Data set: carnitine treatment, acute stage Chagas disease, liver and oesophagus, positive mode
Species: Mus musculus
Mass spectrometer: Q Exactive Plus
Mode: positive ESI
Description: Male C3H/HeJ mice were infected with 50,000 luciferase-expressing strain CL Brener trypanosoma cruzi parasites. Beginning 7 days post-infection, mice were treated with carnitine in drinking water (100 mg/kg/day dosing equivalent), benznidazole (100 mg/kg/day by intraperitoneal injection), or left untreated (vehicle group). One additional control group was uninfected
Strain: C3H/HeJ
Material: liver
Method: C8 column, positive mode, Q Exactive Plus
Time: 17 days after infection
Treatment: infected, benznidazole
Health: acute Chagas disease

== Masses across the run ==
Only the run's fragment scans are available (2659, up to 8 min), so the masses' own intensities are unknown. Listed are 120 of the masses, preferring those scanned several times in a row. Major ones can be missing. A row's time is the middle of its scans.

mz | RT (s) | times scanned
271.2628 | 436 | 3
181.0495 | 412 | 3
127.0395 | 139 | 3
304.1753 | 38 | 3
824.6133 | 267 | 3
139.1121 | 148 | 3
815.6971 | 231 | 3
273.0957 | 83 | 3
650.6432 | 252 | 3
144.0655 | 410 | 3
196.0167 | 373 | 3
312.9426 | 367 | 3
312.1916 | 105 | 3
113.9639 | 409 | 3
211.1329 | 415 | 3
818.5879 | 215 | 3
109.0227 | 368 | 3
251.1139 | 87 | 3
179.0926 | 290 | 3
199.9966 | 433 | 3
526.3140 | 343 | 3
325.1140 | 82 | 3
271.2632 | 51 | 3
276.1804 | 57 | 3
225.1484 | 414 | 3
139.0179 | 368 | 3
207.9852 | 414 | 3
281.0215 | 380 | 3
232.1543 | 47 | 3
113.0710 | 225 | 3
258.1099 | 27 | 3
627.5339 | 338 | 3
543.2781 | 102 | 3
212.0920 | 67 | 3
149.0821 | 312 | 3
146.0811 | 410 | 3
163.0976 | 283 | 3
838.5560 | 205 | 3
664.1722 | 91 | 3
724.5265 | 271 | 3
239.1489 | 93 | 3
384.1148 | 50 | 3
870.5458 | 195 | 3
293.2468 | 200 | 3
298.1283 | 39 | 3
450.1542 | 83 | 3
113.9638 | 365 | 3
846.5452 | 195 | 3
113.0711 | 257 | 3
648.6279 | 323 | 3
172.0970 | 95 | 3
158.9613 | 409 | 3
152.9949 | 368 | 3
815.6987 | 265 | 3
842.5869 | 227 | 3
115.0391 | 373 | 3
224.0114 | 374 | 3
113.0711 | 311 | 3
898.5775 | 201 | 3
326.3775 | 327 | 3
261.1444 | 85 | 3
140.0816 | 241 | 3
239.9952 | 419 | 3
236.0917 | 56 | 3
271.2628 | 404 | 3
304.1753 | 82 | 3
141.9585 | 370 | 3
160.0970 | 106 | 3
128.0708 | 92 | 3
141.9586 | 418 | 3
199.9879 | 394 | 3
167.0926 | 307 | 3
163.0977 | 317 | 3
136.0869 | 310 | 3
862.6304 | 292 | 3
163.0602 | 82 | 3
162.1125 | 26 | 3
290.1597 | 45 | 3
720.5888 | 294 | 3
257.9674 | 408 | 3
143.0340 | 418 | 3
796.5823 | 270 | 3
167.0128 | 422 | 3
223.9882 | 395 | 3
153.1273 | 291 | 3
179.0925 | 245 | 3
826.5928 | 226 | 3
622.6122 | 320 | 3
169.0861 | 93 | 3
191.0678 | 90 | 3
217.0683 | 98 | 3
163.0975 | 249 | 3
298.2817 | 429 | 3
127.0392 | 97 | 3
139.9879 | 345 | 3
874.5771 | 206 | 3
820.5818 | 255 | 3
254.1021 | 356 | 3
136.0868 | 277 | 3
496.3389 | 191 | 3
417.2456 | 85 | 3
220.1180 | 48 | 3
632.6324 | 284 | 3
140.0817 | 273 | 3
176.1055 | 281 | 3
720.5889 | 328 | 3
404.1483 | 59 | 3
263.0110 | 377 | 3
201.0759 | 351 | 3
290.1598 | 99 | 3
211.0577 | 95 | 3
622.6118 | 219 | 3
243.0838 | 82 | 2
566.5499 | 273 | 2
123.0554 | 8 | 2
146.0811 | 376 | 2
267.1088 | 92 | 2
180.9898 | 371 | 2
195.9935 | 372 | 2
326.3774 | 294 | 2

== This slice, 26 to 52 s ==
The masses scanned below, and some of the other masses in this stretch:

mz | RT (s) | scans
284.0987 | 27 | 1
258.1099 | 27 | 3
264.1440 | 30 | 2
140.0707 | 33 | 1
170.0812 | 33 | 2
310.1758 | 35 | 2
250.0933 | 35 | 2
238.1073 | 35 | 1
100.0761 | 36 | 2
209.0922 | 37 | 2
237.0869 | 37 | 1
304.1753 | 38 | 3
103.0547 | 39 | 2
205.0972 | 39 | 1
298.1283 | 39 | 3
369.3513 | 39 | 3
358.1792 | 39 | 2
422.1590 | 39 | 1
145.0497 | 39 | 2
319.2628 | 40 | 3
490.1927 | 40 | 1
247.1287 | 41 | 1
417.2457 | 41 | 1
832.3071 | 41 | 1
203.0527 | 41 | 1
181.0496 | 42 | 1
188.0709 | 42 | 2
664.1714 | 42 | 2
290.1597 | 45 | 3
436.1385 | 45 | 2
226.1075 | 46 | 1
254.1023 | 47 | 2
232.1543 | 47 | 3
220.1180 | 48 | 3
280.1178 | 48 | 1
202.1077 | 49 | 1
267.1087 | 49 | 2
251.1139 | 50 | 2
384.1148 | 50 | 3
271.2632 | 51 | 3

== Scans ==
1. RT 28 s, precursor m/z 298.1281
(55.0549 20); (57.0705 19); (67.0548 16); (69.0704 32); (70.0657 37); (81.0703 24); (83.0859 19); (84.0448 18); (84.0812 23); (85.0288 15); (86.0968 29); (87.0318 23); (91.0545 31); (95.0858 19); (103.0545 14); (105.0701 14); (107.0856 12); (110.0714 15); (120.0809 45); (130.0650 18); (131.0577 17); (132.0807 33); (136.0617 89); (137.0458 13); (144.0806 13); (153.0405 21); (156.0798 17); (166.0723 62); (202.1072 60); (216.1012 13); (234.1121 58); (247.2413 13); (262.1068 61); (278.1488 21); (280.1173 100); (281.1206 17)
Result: Likely formula C14H19NO6 ([M+H]+, ion C14H20NO6+). A better scan would help confirm this.
Fragment ions: m/z 280.1173 C14H18NO5+; m/z 262.1068 C14H16NO4+; m/z 234.1121 C13H16NO3+; m/z 216.1012 C13H14NO2+; m/z 202.1072 C9H16NO4+; m/z 166.0723 C5H12NO5+; m/z 153.0405 C4H9O6+; m/z 144.0806 C10H10N+; m/z 136.0617 C4H10NO4+; m/z 132.0807 C9H10N+; m/z 130.0650 C9H8N+; m/z 120.0809 C8H10N+; m/z 107.0856 C8H11+; m/z 105.0701 C8H9+; m/z 103.0545 C8H7+; m/z 95.0858 C7H11+; m/z 91.0545 C7H7+; m/z 86.0968 C5H12N+; m/z 85.0288 C4H5O2+; m/z 84.0812 C5H10N+; m/z 84.0448 C4H6NO+; m/z 83.0859 C6H11+; m/z 81.0703 C6H9+; m/z 70.0657 C4H8N+; m/z 69.0704 C5H9+; m/z 67.0548 C5H7+; m/z 57.0705 C4H9+; m/z 55.0549 C4H7+

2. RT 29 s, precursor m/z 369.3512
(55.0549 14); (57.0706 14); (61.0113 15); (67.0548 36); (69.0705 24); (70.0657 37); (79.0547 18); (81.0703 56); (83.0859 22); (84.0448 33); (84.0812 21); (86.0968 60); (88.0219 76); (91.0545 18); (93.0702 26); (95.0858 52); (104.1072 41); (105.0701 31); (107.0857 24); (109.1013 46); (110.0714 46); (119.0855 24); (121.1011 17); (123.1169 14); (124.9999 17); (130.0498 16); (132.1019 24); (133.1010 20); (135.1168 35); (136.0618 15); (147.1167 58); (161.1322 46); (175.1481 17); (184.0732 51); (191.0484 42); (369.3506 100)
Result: Low-mass fragments fit 161.1322 C12H17+, 147.1167 C11H15+, 135.1168 C10H15+, 133.1010 C10H13+, 130.0498 C5H8NO3+, 123.1169 C9H15+, 121.1011 C9H13+, 119.0855 C9H11+, 110.0714 C5H8N3+, 109.1013 C8H13+, 107.0857 C8H11+, 105.0701 C8H9+, 104.1072 C5H14NO+, 95.0858 C7H11+, 93.0702 C7H9+, 91.0545 C7H7+, 86.0968 C5H12N+, 84.0812 C5H10N+, 84.0448 C4H6NO+, 83.0859 C6H11+, 81.0703 C6H9+, 79.0547 C6H7+, 70.0657 C4H8N+, 69.0705 C5H9+, 67.0548 C5H7+, 57.0706 C4H9+, 55.0549 C4H7+. Possible markers: 110.0714 (histidine immonium), 104.1072 (choline), 91.0545 (benzyl or tropylium). No formula scored well. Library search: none.

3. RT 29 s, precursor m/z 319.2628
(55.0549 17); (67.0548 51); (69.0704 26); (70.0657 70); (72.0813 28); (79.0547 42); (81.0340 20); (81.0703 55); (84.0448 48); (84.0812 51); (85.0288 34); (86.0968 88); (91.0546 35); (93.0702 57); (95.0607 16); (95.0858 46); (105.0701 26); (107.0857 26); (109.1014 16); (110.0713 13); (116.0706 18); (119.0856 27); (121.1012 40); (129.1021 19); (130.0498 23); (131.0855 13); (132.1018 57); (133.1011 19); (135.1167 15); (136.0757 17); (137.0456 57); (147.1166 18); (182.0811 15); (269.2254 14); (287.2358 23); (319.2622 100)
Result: Low-mass fragments fit 147.1166 C11H15+, 135.1167 C10H15+, 133.1011 C10H13+, 131.0855 C10H11+, 121.1012 C9H13+, 119.0856 C9H11+, 116.0706 C5H10NO2+, 110.0713 C5H8N3+, 109.1014 C8H13+, 107.0857 C8H11+, 105.0701 C8H9+, 95.0858 C7H11+, 95.0607 C5H7N2+, 93.0702 C7H9+, 91.0546 C7H7+, 86.0968 C5H12N+, 85.0288 C4H5O2+, 84.0812 C5H10N+, 84.0448 C4H6NO+, 81.0703 C6H9+, 81.0340 C5H5O+, 79.0547 C6H7+, 72.0813 C4H10N+, 70.0657 C4H8N+, 69.0704 C5H9+, 67.0548 C5H7+, 55.0549 C4H7+. Possible markers: 110.0713 (histidine immonium), 91.0546 (benzyl or tropylium), 86.0968 (leucine or isoleucine immonium). No formula scored well. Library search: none.

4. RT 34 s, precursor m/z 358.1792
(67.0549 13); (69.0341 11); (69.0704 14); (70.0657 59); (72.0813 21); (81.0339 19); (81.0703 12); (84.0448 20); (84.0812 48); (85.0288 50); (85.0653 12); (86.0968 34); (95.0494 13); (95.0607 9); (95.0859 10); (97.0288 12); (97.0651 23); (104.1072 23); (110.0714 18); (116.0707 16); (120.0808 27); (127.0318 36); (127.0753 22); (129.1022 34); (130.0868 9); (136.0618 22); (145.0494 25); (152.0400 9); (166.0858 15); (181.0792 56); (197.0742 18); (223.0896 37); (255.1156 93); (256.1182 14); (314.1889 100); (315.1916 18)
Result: Low-mass fragments fit 130.0868 C6H12NO2+, 120.0808 C8H10N+, 116.0707 C5H10NO2+, 110.0714 C5H8N3+, 104.1072 C5H14NO+, 97.0651 C6H9O+, 97.0288 C5H5O2+, 95.0859 C7H11+, 95.0607 C5H7N2+, 95.0494 C6H7O+, 86.0968 C5H12N+, 85.0653 C5H9O+, 85.0288 C4H5O2+, 84.0812 C5H10N+, 84.0448 C4H6NO+, 81.0703 C6H9+, 81.0339 C5H5O+, 72.0813 C4H10N+, 70.0657 C4H8N+, 69.0704 C5H9+, 69.0341 C4H5O+, 67.0549 C5H7+. Possible markers: 120.0808 (phenylalanine immonium), 110.0714 (histidine immonium), 104.1072 (choline). Formula candidates: C16H28N3O4S+, score 0.39. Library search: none.

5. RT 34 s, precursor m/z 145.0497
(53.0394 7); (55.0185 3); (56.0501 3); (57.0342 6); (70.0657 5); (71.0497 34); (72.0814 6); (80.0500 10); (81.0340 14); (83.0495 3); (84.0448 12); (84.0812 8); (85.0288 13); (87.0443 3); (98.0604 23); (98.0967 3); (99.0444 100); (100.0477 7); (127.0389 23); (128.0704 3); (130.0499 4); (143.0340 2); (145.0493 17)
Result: Ion formula C6H9O4+; adduct and structure open.
Fragment ions: m/z 145.0493 C6H9O4+ precursor; m/z 127.0389 C6H7O3+; m/z 99.0444 C5H7O2+; m/z 85.0288 C4H5O2+; m/z 81.0340 C5H5O+; m/z 71.0497 C4H7O+; m/z 57.0342 C3H5O+; m/z 53.0394 C4H5+

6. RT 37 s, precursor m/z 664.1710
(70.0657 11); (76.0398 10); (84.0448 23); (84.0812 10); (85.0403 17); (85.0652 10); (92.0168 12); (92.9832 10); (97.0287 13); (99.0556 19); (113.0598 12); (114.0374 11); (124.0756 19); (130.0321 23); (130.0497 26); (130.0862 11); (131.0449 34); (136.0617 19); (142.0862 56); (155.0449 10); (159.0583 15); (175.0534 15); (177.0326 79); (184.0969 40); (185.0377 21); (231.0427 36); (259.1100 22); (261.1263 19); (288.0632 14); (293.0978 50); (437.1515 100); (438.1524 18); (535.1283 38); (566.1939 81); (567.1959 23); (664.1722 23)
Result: Neutral losses: H3PO4 to 566.1939, C5H7NO3 to 535.1283. Low-mass fragments fit 155.0449 C6H7N2O3+, 130.0497 C5H8NO3+, 99.0556 C4H7N2O+, 97.0287 C5H5O2+, 85.0652 C5H9O+, 85.0403 C3H5N2O+, 84.0812 C5H10N+, 84.0448 C4H6NO+, 76.0398 C2H6NO2+, 70.0657 C4H8N+. Possible markers: 84.0448 (glutamate or glutamine fragment). No formula scored well. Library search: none.

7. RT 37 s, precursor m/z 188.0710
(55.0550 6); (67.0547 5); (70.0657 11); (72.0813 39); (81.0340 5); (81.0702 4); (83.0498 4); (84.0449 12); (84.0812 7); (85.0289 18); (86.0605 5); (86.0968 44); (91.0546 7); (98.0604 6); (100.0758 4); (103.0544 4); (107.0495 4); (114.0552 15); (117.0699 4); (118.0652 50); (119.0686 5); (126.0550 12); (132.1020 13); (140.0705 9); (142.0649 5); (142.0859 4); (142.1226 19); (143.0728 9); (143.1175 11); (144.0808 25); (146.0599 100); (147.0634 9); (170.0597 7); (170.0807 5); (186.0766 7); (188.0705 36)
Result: Ion formula C11H10NO2+; adduct and structure open.
Fragment ions: m/z 188.0705 C11H10NO2+ precursor; m/z 170.0597 C11H8NO+; m/z 146.0599 C9H8NO+; m/z 144.0808 C10H10N+; m/z 142.0649 C10H8N+; m/z 118.0652 C8H8N+; m/z 117.0699 C9H9+; m/z 107.0495 C7H7O+; m/z 103.0544 C8H7+; m/z 91.0546 C7H7+; m/z 85.0289 C4H5O2+; m/z 84.0449 C4H6NO+; m/z 83.0498 C5H7O+; m/z 81.0340 C5H5O+; m/z 67.0547 C5H7+

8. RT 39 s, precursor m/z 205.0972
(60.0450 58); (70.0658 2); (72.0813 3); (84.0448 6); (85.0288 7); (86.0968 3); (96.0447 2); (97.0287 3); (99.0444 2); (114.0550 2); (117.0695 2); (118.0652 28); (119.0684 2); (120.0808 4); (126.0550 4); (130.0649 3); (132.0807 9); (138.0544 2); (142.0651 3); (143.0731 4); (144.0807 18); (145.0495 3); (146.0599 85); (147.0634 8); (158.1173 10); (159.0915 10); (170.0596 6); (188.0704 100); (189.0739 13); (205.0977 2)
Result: Tentative: Tryptophan (C11H12N2O2, [M+H]+), NC(Cc1c[nH]c2ccccc12)C(=O)O, or a close isomer. Could also be O=C(O)CNCc1c[nH]c2ccccc12.
Fragment ions: m/z 205.0977 C11H13N2O2+ precursor; m/z 188.0704 C11H10NO2+; m/z 170.0596 C11H8NO+; m/z 159.0915 C10H11N2+; m/z 146.0599 C9H8NO+; m/z 144.0807 C10H10N+; m/z 142.0651 C10H8N+; m/z 132.0807 C9H10N+; m/z 130.0649 C9H8N+; m/z 118.0652 C8H8N+; m/z 117.0695 C9H9+

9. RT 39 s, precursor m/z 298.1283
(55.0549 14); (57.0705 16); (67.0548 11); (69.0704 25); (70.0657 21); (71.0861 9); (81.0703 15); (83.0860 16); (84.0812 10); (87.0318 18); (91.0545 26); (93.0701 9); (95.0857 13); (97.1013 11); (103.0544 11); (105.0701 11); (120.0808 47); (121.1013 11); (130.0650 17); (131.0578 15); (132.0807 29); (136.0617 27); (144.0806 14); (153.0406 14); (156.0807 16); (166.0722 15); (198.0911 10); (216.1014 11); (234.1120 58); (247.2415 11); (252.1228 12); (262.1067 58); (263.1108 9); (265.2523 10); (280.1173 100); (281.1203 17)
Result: Likely formula C14H19NO6 ([M+H]+, ion C14H20NO6+).
Fragment ions: m/z 280.1173 C14H18NO5+; m/z 262.1067 C14H16NO4+; m/z 252.1228 C13H18NO4+; m/z 234.1120 C13H16NO3+; m/z 216.1014 C13H14NO2+; m/z 198.0911 C13H12NO+; m/z 166.0722 C5H12NO5+; m/z 156.0807 C11H10N+; m/z 153.0406 C4H9O6+; m/z 144.0806 C10H10N+; m/z 132.0807 C9H10N+; m/z 130.0650 C9H8N+; m/z 121.1013 C9H13+; m/z 120.0808 C8H10N+; m/z 105.0701 C8H9+; m/z 103.0544 C8H7+; m/z 97.1013 C7H13+; m/z 95.0857 C7H11+; m/z 93.0701 C7H9+; m/z 91.0545 C7H7+; m/z 84.0812 C5H10N+; m/z 83.0860 C6H11+; m/z 81.0703 C6H9+; m/z 71.0861 C5H11+; m/z 70.0657 C4H8N+; m/z 69.0704 C5H9+; m/z 67.0548 C5H7+; m/z 57.0705 C4H9+; m/z 55.0549 C4H7+
Possible structures for C14H19NO6 [M+H]+ (probability): O=C(O)C(Cc1ccccc1)NCC1(O)OCC(O)C1O, p=0.24; O=C(O)C(Cc1ccccc1)NCC(=O)C(O)C(O)CO, p=0.19; other, p=0.57

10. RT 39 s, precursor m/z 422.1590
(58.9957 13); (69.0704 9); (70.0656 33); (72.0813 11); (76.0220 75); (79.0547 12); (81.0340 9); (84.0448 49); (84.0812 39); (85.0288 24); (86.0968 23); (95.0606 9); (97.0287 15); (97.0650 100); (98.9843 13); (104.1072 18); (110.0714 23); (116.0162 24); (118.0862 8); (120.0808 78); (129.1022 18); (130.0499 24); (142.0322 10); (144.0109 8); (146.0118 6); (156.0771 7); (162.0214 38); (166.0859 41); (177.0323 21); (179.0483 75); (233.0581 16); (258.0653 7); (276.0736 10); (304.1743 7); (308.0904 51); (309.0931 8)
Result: Likely formula C16H27N3O8S ([M+H]+, ion C16H28N3O8S+).
Fragment ions: m/z 308.0904 C10H18N3O6S+; m/z 276.0736 C13H12N2O5+•; m/z 258.0653 C7H16NO7S+; m/z 179.0483 C5H11N2O3S+; m/z 166.0859 C9H12NO2+; m/z 156.0771 C6H10N3O2+; m/z 144.0109 C5H6NO2S+; m/z 142.0322 C6H8NOS+; m/z 130.0499 C5H8NO3+; m/z 129.1022 C6H13N2O+; m/z 120.0808 C8H10N+; m/z 118.0862 C5H12NO2+; m/z 116.0162 C4H6NOS+; m/z 110.0714 C5H8N3+; m/z 104.1072 C5H14NO+; m/z 97.0650 C6H9O+; m/z 97.0287 C5H5O2+; m/z 95.0606 C5H7N2+; m/z 86.0968 C5H12N+; m/z 85.0288 C4H5O2+; m/z 84.0812 C5H10N+; m/z 84.0448 C4H6NO+; m/z 81.0340 C5H5O+; m/z 79.0547 C6H7+; m/z 76.0220 C2H6NS+; m/z 72.0813 C4H10N+; m/z 70.0656 C4H8N+; m/z 69.0704 C5H9+; m/z 58.9957 C2H3S+
Possible structures for C16H27N3O8S [M+H]+ (probability): CCC(O)C(CC=O)SCC(NC(=O)CCC(N)C(=O)O)C(=O)NCC(=O)O (in silico), p=0.13; other, p=0.87

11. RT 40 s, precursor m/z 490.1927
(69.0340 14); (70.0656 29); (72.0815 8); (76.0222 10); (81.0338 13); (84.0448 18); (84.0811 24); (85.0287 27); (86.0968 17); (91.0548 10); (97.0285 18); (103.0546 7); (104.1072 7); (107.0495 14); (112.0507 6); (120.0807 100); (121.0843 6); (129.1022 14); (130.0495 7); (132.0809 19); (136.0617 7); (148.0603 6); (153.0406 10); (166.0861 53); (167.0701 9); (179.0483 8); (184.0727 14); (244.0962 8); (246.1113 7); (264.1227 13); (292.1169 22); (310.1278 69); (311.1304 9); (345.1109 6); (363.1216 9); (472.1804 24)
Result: Likely formula C21H31NO12 ([M+H]+, ion C21H32NO12+).
Fragment ions: m/z 472.1804 C21H30NO11+; m/z 310.1278 C15H20NO6+; m/z 292.1169 C15H18NO5+; m/z 264.1227 C14H18NO4+; m/z 244.0962 C14H14NO3+; m/z 167.0701 C9H11O3+; m/z 166.0861 C9H12NO2+; m/z 153.0406 C4H9O6+; m/z 148.0603 C5H10NO4+; m/z 136.0617 C4H10NO4+; m/z 132.0809 C9H10N+; m/z 130.0495 C5H8NO3+; m/z 120.0807 C8H10N+; m/z 107.0495 C7H7O+; m/z 104.1072 C5H14NO+; m/z 103.0546 C8H7+; m/z 97.0285 C5H5O2+; m/z 91.0548 C7H7+; m/z 86.0968 C5H12N+; m/z 85.0287 C4H5O2+; m/z 84.0811 C5H10N+; m/z 84.0448 C4H6NO+; m/z 81.0338 C5H5O+; m/z 72.0815 C4H10N+; m/z 70.0656 C4H8N+; m/z 69.0340 C4H5O+

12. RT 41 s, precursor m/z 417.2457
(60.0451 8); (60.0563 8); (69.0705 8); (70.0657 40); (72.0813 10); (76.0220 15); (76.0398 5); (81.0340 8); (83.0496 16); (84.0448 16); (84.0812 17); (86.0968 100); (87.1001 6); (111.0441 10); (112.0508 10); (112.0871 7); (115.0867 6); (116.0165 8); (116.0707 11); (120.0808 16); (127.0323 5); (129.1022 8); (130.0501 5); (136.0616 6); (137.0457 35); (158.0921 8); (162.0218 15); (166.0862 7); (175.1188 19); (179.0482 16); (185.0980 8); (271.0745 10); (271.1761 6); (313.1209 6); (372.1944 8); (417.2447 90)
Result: Likely formula C17H32N6O6 ([M+H]+, ion C17H33N6O6+). A better scan would help confirm this.
Fragment ions: m/z 417.2447 C17H33N6O6+ precursor; m/z 271.1761 C12H23N4O3+; m/z 175.1188 C6H15N4O2+; m/z 166.0862 C9H12NO2+; m/z 158.0921 C6H12N3O2+; m/z 130.0501 C5H8NO3+; m/z 129.1022 C6H13N2O+; m/z 120.0808 C8H10N+; m/z 116.0707 C5H10NO2+; m/z 115.0867 C5H11N2O+; m/z 112.0871 C5H10N3+; m/z 112.0508 C4H6N3O+; m/z 111.0441 C6H7O2+; m/z 86.0968 C5H12N+; m/z 84.0812 C5H10N+; m/z 84.0448 C4H6NO+; m/z 83.0496 C5H7O+; m/z 81.0340 C5H5O+; m/z 76.0398 C2H6NO2+; m/z 72.0813 C4H10N+; m/z 70.0657 C4H8N+; m/z 69.0705 C5H9+; m/z 60.0451 C2H6NO+

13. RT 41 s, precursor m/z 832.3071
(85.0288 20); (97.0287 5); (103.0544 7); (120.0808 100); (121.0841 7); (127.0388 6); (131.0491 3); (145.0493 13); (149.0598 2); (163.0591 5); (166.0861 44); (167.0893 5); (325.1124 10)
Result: Ion formula probably C33H54NO23+.
Fragment ions: m/z 325.1124 C12H21O10+; m/z 166.0861 C9H12NO2+; m/z 145.0493 C6H9O4+; m/z 127.0388 C6H7O3+; m/z 120.0808 C8H10N+; m/z 103.0544 C8H7+; m/z 97.0287 C5H5O2+; m/z 85.0288 C4H5O2+

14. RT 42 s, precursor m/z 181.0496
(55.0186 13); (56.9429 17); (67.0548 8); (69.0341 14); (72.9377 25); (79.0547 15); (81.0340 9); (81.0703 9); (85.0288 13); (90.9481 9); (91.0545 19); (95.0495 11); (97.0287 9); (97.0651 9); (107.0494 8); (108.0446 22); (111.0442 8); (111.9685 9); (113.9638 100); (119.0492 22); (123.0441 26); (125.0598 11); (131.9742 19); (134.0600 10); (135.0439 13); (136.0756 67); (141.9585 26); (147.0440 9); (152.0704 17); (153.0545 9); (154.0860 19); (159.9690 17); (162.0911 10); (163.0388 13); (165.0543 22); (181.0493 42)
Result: Neutral losses: H2O to 163.0388, CH2O2 to 135.0439, C3H2O3 to 95.0495. Low-mass fragments fit 107.0494 C7H7O+, 97.0287 C5H5O2+, 95.0495 C6H7O+, 91.0545 C7H7+, 85.0288 C4H5O2+, 81.0340 C5H5O+, 79.0547 C6H7+, 69.0341 C4H5O+, 67.0548 C5H7+, 55.0186 C3H3O+. Possible markers: 91.0545 (benzyl or tropylium). No formula scored well. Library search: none.

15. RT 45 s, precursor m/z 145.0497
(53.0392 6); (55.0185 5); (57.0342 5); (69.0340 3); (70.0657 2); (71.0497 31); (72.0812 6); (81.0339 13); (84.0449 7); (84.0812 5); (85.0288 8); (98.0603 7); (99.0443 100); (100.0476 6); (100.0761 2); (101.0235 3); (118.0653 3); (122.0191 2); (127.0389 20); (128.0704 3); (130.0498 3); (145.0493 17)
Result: Ion formula C6H9O4+; adduct and structure open.
Fragment ions: m/z 145.0493 C6H9O4+ precursor; m/z 127.0389 C6H7O3+; m/z 99.0443 C5H7O2+; m/z 85.0288 C4H5O2+; m/z 81.0339 C5H5O+; m/z 71.0497 C4H7O+; m/z 57.0342 C3H5O+; m/z 55.0185 C3H3O+; m/z 53.0392 C4H5+

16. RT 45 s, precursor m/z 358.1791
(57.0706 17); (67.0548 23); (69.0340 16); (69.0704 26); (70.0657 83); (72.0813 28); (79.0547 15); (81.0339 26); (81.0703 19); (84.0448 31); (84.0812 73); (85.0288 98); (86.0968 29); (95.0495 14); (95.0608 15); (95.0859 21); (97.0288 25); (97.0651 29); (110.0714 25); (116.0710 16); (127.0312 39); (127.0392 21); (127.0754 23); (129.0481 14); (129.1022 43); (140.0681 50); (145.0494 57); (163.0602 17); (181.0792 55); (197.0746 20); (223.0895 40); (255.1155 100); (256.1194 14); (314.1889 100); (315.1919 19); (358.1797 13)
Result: Low-mass fragments fit 127.0392 C6H7O3+, 116.0710 C5H10NO2+, 110.0714 C5H8N3+, 97.0651 C6H9O+, 97.0288 C5H5O2+, 95.0859 C7H11+, 95.0608 C5H7N2+, 95.0495 C6H7O+, 86.0968 C5H12N+, 85.0288 C4H5O2+, 84.0812 C5H10N+, 84.0448 C4H6NO+, 81.0703 C6H9+, 81.0339 C5H5O+, 79.0547 C6H7+, 72.0813 C4H10N+, 70.0657 C4H8N+, 69.0704 C5H9+, 69.0340 C4H5O+, 67.0548 C5H7+, 57.0706 C4H9+. Possible markers: 110.0714 (histidine immonium), 86.0968 (leucine or isoleucine immonium), 84.0812 (lysine or pipecolate immonium). Formula candidates: C16H28N3O4S+, score 0.39. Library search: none.

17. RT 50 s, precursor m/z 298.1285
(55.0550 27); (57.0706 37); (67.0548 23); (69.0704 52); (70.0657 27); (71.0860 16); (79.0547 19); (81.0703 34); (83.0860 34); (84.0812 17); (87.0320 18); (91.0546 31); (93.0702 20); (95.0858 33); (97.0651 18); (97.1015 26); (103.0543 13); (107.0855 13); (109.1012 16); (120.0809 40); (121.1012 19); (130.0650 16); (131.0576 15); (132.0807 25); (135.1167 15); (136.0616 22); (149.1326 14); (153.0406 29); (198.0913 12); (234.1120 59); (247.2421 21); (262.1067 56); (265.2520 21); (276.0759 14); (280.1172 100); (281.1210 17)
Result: Likely formula C14H19NO6 ([M+H]+, ion C14H20NO6+).
Fragment ions: m/z 280.1172 C14H18NO5+; m/z 262.1067 C14H16NO4+; m/z 234.1120 C13H16NO3+; m/z 198.0913 C13H12NO+; m/z 153.0406 C4H9O6+; m/z 149.1326 C11H17+; m/z 136.0616 C4H10NO4+; m/z 135.1167 C10H15+; m/z 132.0807 C9H10N+; m/z 130.0650 C9H8N+; m/z 121.1012 C9H13+; m/z 120.0809 C8H10N+; m/z 109.1012 C8H13+; m/z 107.0855 C8H11+; m/z 103.0543 C8H7+; m/z 97.1015 C7H13+; m/z 97.0651 C6H9O+; m/z 95.0858 C7H11+; m/z 93.0702 C7H9+; m/z 91.0546 C7H7+; m/z 84.0812 C5H10N+; m/z 83.0860 C6H11+; m/z 81.0703 C6H9+; m/z 79.0547 C6H7+; m/z 71.0860 C5H11+; m/z 70.0657 C4H8N+; m/z 69.0704 C5H9+; m/z 67.0548 C5H7+; m/z 57.0706 C4H9+; m/z 55.0550 C4H7+

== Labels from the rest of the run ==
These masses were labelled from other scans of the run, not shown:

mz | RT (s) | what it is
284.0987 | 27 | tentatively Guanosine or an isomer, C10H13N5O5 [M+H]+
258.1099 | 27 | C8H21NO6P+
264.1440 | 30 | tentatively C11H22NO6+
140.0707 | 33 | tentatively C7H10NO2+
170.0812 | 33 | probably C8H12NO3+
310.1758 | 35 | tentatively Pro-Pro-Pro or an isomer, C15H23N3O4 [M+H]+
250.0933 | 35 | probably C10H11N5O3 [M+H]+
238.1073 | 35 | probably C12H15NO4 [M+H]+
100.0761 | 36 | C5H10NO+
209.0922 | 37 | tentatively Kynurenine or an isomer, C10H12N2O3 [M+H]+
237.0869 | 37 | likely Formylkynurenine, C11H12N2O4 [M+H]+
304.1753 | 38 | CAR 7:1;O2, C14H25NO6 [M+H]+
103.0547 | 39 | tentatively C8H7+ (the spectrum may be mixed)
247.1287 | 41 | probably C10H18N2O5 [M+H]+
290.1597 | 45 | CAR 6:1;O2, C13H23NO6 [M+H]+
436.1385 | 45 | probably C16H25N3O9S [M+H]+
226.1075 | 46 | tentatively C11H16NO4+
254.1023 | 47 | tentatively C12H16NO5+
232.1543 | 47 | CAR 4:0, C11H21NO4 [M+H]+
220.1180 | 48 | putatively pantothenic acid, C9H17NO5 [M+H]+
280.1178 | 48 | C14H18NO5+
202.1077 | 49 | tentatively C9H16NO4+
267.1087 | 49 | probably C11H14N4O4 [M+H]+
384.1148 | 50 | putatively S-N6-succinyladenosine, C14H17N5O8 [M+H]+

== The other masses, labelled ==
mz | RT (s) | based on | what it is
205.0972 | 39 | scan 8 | tentatively Tryptophan or an isomer, C11H12N2O2 [M+H]+
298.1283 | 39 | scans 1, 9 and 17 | probably C14H19NO6 [M+H]+
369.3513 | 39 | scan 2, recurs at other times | unknown (perhaps background, or a peak's tail)
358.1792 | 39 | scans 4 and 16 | unknown
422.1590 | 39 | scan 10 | probably C16H27N3O8S [M+H]+
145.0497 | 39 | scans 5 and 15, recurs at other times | C6H9O4+ (perhaps background, or a peak's tail)
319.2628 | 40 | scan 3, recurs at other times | unknown (perhaps background, or a peak's tail)
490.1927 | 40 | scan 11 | probably C21H31NO12 [M+H]+
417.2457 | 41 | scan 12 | probably C17H32N6O6 [M+H]+
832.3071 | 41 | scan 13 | tentatively C33H54NO23+
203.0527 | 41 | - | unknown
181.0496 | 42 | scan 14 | unknown
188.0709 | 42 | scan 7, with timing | probably [M+H-NH3]+ of the molecule that gives 205.0972 (tentatively Tryptophan or an isomer)
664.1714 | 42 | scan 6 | unknown
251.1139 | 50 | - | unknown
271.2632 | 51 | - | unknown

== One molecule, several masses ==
- At 39 s, 2 masses probably come from one molecule, tentatively Tryptophan or an isomer (C11H12N2O2): 205.0972 [M+H]+ and 188.0709 [M+H-NH3]+.